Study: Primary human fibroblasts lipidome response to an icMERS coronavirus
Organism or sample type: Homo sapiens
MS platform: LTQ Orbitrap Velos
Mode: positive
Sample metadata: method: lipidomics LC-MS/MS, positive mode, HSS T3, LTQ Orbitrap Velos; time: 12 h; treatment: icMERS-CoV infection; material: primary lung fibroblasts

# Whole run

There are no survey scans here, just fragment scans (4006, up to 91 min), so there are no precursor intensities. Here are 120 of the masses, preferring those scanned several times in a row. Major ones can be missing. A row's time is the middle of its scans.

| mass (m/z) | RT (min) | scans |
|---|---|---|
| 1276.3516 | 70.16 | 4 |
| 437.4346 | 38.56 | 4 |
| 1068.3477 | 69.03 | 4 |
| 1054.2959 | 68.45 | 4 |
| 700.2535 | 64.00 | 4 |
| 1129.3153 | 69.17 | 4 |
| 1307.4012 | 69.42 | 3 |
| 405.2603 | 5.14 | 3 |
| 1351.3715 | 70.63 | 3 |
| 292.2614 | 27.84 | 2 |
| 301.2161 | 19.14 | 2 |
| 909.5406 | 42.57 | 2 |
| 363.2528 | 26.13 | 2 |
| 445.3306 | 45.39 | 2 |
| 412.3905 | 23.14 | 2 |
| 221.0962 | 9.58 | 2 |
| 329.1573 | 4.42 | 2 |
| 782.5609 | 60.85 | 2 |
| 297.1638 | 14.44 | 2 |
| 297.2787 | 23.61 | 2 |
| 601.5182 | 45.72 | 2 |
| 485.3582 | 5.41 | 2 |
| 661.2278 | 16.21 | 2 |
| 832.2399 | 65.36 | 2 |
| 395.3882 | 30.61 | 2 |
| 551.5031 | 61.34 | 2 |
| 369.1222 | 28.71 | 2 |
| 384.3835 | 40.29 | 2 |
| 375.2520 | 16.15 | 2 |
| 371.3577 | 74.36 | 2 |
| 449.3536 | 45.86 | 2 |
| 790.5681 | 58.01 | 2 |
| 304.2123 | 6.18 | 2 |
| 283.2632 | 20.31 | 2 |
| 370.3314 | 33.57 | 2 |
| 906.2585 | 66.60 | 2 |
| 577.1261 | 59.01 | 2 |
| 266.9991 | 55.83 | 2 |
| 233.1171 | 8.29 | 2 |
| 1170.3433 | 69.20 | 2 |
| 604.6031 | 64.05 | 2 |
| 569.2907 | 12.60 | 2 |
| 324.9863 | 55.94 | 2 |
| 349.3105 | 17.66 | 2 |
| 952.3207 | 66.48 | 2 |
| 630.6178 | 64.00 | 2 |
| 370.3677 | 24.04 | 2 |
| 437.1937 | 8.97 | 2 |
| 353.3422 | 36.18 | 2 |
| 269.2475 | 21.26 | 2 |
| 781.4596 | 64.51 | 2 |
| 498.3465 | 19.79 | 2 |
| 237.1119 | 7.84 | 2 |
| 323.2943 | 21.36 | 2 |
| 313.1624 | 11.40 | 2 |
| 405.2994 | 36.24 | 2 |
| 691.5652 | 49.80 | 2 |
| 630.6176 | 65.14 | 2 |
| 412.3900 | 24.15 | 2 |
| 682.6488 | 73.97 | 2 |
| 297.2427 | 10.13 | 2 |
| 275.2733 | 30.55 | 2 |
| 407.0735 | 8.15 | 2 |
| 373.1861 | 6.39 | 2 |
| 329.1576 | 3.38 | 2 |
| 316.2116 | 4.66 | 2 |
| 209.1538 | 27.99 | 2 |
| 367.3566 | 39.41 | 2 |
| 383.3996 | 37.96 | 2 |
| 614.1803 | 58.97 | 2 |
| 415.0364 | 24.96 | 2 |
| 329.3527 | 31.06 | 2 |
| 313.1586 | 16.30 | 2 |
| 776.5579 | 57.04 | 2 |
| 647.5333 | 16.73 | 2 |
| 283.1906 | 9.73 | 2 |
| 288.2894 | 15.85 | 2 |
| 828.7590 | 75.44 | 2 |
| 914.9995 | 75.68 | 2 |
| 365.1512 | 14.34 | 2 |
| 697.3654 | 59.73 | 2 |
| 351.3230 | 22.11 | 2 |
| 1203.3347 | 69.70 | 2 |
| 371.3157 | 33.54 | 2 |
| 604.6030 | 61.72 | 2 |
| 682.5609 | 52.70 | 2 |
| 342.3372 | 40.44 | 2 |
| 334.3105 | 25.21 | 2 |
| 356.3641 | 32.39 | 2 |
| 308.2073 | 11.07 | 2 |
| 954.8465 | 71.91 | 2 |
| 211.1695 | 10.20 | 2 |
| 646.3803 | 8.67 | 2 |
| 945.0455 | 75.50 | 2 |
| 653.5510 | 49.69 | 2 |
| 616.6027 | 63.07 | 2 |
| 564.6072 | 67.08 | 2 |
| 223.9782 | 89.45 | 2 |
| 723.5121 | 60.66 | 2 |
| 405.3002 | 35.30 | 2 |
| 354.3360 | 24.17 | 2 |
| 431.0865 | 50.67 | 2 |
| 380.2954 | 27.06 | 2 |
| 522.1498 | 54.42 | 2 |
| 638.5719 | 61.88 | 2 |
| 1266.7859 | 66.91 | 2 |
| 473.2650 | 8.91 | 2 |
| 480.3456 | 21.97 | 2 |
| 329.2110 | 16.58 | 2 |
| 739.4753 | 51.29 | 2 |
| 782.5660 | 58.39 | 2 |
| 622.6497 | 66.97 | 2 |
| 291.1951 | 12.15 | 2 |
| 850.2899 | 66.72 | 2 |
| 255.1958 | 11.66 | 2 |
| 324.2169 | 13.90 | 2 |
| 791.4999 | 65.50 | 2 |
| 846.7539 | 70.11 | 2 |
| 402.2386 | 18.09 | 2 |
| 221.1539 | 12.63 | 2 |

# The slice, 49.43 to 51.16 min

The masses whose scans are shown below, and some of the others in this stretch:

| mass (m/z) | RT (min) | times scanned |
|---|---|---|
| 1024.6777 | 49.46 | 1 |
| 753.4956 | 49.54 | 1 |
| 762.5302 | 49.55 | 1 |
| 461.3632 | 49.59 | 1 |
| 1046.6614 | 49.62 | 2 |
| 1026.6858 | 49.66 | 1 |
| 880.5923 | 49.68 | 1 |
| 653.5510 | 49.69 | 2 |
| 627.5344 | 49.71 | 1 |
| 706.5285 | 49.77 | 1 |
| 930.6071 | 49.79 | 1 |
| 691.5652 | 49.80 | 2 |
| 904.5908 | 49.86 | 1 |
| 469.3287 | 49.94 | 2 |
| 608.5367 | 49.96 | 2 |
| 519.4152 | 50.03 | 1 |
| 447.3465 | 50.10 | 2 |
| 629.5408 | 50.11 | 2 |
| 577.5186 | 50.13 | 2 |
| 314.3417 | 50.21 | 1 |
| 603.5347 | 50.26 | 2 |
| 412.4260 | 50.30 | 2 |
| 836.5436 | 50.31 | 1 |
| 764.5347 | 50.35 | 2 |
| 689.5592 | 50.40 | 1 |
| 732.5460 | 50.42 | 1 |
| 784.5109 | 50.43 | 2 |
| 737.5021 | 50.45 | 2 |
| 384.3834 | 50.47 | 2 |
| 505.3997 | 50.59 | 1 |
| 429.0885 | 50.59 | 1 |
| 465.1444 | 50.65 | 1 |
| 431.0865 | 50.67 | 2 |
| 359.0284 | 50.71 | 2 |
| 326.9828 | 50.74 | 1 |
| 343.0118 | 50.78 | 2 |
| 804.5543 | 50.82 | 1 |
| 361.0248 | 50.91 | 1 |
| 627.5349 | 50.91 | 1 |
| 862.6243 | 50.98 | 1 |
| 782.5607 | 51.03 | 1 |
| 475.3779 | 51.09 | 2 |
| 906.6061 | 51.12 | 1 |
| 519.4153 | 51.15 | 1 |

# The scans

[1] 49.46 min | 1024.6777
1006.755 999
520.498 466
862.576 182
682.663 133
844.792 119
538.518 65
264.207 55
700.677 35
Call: Best ion formula, uncertain: C52H98NO18+. Some main peaks are unassigned, so the spectrum may be mixed.

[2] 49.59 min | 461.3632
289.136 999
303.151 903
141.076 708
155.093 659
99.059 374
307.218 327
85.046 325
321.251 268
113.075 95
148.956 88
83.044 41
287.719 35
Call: The ion is C29H49O4+. This scan alone may not settle the call. Some main peaks are unassigned, so the spectrum may be mixed.

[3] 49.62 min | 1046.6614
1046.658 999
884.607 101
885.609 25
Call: Likely formula C52H97NO18 ([M+Na]+, ion C52H97NNaO18+).
Fragment ions:
- 1046.658 = C52H97NNaO18+ (precursor)
- 884.607 = C46H87NNaO13+ (C6H10O5 lost)
Chance of each structure for C52H97NO18 [M+Na]+:
- CCCCCCCCCCCCCC=CC(O)C(COC1OC(CO)C(OC2OC(CO)C(OC3OC(CO)C(O)C(O)C3O)C(O)C2O)C(O)C1O)NC(=O)CCCCCCCCCCCCCCC (0.11)
- iGb3Cer d18:1/16:0, CCCCCCCCCCCCCC=CC(O)C(COC1OC(CO)C(OC2OC(CO)C(O)C(OC3OC(CO)C(O)C(O)C3O)C2O)C(O)C1O)NC(=O)CCCCCCCCCCCCCCC (0.07)
- not listed (0.82)

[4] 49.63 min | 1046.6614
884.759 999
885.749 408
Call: Best ion formula, uncertain: C52H97NNaO18+. This scan alone may not settle the call.

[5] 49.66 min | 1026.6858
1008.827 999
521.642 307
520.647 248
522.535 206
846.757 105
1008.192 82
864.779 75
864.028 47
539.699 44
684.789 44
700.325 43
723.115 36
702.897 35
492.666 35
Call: Best ion formula, uncertain: C52H98NO18+. What was isolated is the M+2 isotope of that ion.

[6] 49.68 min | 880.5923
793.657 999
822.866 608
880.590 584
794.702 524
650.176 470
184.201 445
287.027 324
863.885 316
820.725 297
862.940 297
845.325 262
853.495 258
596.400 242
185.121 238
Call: Best ion formula, uncertain: C45H87NO13P+. Another ion of the same compound would help confirm this. Some main peaks are unassigned, so the spectrum may be mixed.

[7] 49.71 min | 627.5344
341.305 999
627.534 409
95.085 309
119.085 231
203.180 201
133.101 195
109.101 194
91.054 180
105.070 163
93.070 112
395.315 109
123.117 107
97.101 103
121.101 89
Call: Best ion formula, uncertain: C41H71O4+.
Fragment ions:
- 627.534 = C41H71O4+ (precursor)
- 395.315 = C24H43O4+
- 341.305 = C21H41O3+
- 203.180 = C15H23+
- 133.101 = C10H13+
- 123.117 = C9H15+
- 121.101 = C9H13+
- 119.085 = C9H11+
- 109.101 = C8H13+
- 105.070 = C8H9+
- 97.101 = C7H13+
- 95.085 = C7H11+
- 93.070 = C7H9+
- 91.054 = C7H7+

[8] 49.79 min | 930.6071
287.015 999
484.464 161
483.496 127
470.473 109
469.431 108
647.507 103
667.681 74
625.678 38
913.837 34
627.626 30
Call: A weak lead: PI 40:5, C49H85O13P, [M+NH4]+.
Fragment ions:
- 647.507 = C36H71O9+
- 470.473 = C33H60N+
- 287.015 = C7H12O10P+

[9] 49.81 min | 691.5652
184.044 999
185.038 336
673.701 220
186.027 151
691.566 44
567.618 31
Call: Best ion formula, uncertain: C38H78N2O6P+. What was isolated is the M+2 isotope of that ion.

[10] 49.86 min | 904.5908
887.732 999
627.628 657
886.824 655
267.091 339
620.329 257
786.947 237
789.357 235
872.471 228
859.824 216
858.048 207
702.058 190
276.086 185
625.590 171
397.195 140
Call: Best ion formula, uncertain: C47H87NO13P+. Some main peaks are unassigned, so the spectrum may be mixed.

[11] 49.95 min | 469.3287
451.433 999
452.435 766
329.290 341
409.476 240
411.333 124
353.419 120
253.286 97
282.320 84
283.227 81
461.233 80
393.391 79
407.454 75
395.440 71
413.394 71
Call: Best ion formula, uncertain: C28H46NaO4+. This scan alone may not settle the call.

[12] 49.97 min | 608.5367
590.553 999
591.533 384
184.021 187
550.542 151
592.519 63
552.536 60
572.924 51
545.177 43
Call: Reads as inorganic or metal-containing ion.

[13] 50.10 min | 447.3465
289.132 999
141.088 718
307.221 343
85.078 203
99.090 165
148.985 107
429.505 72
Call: Best ion formula, uncertain: C28H47O4+. Some main peaks are unassigned, so the spectrum may be mixed.

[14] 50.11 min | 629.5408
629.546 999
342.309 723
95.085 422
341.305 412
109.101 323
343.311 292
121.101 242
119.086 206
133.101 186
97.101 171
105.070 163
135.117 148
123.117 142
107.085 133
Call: Low-mass fragments fit 135.117 C10H15+, 133.101 C10H13+, 123.117 C9H15+, 121.101 C9H13+, 119.086 C9H11+, 109.101 C8H13+, 107.085 C8H11+, 105.070 C8H9+, 97.101 C7H13+, 95.085 C7H11+.

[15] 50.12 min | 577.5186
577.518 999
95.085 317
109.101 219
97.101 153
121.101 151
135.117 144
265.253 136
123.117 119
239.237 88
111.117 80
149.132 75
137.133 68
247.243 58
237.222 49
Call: The ion is C37H69O4+. Likely class: Glycerolipids.
Fragment ions:
- 577.518 = C37H69O4+ (precursor)
- 265.253 = C18H33O+
- 247.243 = C18H31+
- 239.237 = C16H31O+
- 237.222 = C16H29O+
- 149.132 = C11H17+
- 137.133 = C10H17+
- 135.117 = C10H15+
- 123.117 = C9H15+
- 121.101 = C9H13+
- 111.117 = C8H15+
- 109.101 = C8H13+
- 97.101 = C7H13+
- 95.085 = C7H11+

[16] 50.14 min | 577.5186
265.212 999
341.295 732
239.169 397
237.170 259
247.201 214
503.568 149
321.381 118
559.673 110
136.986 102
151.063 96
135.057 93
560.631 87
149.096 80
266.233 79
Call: The ion is C37H69O4+. This scan alone may not settle the call. Some main peaks are unassigned, so the spectrum may be mixed.

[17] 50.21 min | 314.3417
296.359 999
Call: Best ion formula, uncertain: C20H44NO+.

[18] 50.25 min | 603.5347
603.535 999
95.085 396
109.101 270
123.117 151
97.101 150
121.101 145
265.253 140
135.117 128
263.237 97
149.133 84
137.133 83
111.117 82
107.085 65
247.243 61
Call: Likely formula C39H72O5 ([M+H-H2O]+, ion C39H71O4+). Likely class: Glycerolipids.
Fragment ions:
- 603.535 = C39H71O4+ (precursor)
- 265.253 = C18H33O+
- 263.237 = C18H31O+
- 247.243 = C18H31+
- 149.133 = C11H17+
- 137.133 = C10H17+
- 135.117 = C10H15+
- 123.117 = C9H15+
- 121.101 = C9H13+
- 111.117 = C8H15+
- 109.101 = C8H13+
- 107.085 = C8H11+
- 97.101 = C7H13+
- 95.085 = C7H11+

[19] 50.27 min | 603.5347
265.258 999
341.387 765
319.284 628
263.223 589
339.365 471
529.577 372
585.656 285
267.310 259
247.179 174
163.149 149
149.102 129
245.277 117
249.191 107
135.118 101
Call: Best ion formula, uncertain: C39H71O4+.

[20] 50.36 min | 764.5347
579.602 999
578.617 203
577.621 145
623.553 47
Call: Best ion formula, uncertain: C40H77NO10P+. What was isolated is the M+2 isotope of that ion.

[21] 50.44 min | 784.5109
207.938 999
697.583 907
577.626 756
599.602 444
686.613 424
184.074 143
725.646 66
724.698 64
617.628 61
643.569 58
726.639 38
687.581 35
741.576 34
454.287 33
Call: Best ion formula, uncertain: C42H75NO10P+. Some main peaks are unassigned, so the spectrum may be mixed.

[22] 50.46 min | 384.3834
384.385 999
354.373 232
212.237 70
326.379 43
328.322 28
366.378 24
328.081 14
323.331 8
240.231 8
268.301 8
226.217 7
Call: The ion is C24H50NO2+.
Fragment ions:
- 384.385 = C24H50NO2+ (precursor)
- 354.373 = C23H48NO+ (CH2O lost)
- 328.322 = C20H42NO2+ (C4H8 lost)
- 326.379 = C22H48N+ (C2H2O2 lost)
- 212.237 = C14H30N+ (C10H20O2 lost)

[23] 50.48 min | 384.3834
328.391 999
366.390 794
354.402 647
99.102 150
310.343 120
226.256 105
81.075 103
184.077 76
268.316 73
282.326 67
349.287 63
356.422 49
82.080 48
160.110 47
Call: Best ion formula, uncertain: C24H50NO2+.

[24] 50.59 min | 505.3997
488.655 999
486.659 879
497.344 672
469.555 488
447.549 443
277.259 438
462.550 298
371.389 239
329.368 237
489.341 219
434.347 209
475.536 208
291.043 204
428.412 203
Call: Best ion formula, uncertain: C30H53N2O4+. This scan alone may not settle the call. Some main peaks are unassigned, so the spectrum may be mixed.

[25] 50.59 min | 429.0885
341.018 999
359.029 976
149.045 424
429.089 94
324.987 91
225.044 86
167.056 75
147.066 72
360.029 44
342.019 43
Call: Reads as siloxane background ion.

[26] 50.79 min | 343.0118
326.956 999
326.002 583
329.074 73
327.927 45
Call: Reads as inorganic or metal-containing ion.

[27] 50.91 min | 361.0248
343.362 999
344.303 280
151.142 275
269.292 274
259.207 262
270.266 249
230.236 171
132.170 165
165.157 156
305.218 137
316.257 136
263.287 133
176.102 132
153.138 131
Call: Low-mass fragments fit 153.138 C9H17N2+.

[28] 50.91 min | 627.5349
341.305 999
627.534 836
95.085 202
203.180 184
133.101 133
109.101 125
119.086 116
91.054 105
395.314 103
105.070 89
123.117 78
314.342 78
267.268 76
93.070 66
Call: Best ion formula, uncertain: C41H71O4+.
Fragment ions:
- 627.534 = C41H71O4+ (precursor)
- 395.314 = C24H43O4+
- 341.305 = C21H41O3+
- 267.268 = C18H35O+
- 203.180 = C15H23+
- 133.101 = C10H13+
- 123.117 = C9H15+
- 119.086 = C9H11+
- 109.101 = C8H13+
- 105.070 = C8H9+
- 95.085 = C7H11+
- 93.070 = C7H9+
- 91.054 = C7H7+

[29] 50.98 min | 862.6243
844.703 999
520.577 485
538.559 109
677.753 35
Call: The ion is C46H88NO13+. This scan alone may not settle the call. Some main peaks are unassigned, so the spectrum may be mixed.

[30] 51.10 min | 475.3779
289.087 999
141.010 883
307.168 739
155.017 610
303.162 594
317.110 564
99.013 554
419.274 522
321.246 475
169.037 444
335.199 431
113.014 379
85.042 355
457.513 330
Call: The ion is C30H51O4+. This scan alone may not settle the call. Some main peaks are unassigned, so the spectrum may be mixed.

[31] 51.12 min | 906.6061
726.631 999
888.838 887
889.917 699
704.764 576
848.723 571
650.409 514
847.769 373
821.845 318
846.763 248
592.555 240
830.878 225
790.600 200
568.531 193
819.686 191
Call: A weak lead: PI O-38:4;O, C47H85O13P, [M+NH4]+. Some main peaks are unassigned, so the spectrum may be mixed.

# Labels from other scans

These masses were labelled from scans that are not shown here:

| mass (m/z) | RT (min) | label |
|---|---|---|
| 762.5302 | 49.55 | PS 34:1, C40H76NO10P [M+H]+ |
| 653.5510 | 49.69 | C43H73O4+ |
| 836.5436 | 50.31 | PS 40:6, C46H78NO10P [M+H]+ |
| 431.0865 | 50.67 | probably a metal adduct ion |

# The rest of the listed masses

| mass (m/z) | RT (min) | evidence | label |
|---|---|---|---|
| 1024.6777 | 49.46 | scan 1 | tentatively C52H98NO18+ (the spectrum may be mixed) |
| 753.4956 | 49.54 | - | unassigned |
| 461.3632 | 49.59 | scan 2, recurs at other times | probably C29H49O4+ (the spectrum may be mixed) (perhaps background, or a peak's tail) |
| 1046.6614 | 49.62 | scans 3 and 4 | probably C52H97NO18 [M+Na]+ |
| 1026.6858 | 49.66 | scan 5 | perhaps an isotope peak of C52H98NO18+ |
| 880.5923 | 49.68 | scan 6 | tentatively C45H87NO13P+ (the spectrum may be mixed) |
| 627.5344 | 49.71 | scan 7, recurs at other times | tentatively C41H71O4+ (perhaps background, or a peak's tail) |
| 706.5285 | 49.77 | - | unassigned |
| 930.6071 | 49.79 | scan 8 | tentatively PI 40:5, C49H85O13P [M+NH4]+ |
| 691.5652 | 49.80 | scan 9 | perhaps an isotope peak of C38H78N2O6P+ |
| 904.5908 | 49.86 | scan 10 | tentatively C47H87NO13P+ (the spectrum may be mixed) |
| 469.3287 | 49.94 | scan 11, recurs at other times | tentatively C28H46NaO4+ (perhaps background, or a peak's tail) |
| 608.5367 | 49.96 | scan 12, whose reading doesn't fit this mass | unassigned |
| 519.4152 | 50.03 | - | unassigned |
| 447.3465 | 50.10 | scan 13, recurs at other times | tentatively C28H47O4+ (the spectrum may be mixed) (perhaps background, or a peak's tail) |
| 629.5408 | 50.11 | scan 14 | unassigned |
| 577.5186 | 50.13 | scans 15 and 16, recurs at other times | C37H69O4+ (perhaps background, or a peak's tail) |
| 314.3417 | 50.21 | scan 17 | tentatively C20H44NO+ |
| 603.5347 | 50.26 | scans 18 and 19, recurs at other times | probably C39H72O5 [M+H-H2O]+ (perhaps background, or a peak's tail) |
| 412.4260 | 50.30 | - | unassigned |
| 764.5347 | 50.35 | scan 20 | perhaps an isotope peak of C40H77NO10P+ |
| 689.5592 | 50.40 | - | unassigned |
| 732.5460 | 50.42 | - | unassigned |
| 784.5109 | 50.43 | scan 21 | tentatively C42H75NO10P+ (the spectrum may be mixed) |
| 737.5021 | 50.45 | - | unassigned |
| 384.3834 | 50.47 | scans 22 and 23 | C24H50NO2+ |
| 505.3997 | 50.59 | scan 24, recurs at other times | tentatively C30H53N2O4+ (the spectrum may be mixed) (perhaps background, or a peak's tail) |
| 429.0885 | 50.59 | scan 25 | probably a siloxane background ion |
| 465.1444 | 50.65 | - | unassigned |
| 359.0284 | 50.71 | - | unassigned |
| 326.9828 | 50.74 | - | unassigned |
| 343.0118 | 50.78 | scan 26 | probably an inorganic or metal-containing ion |
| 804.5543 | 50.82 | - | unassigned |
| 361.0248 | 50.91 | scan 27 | unassigned |
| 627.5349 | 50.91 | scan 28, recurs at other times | tentatively C41H71O4+ (perhaps background, or a peak's tail) |
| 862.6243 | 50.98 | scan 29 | probably C46H88NO13+ (the spectrum may be mixed) |
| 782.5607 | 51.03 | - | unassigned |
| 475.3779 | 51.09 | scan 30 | probably C30H51O4+ (the spectrum may be mixed) |
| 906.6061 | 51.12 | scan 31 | tentatively PI O-38:4;O, C47H85O13P [M+NH4]+ (the spectrum may be mixed) |
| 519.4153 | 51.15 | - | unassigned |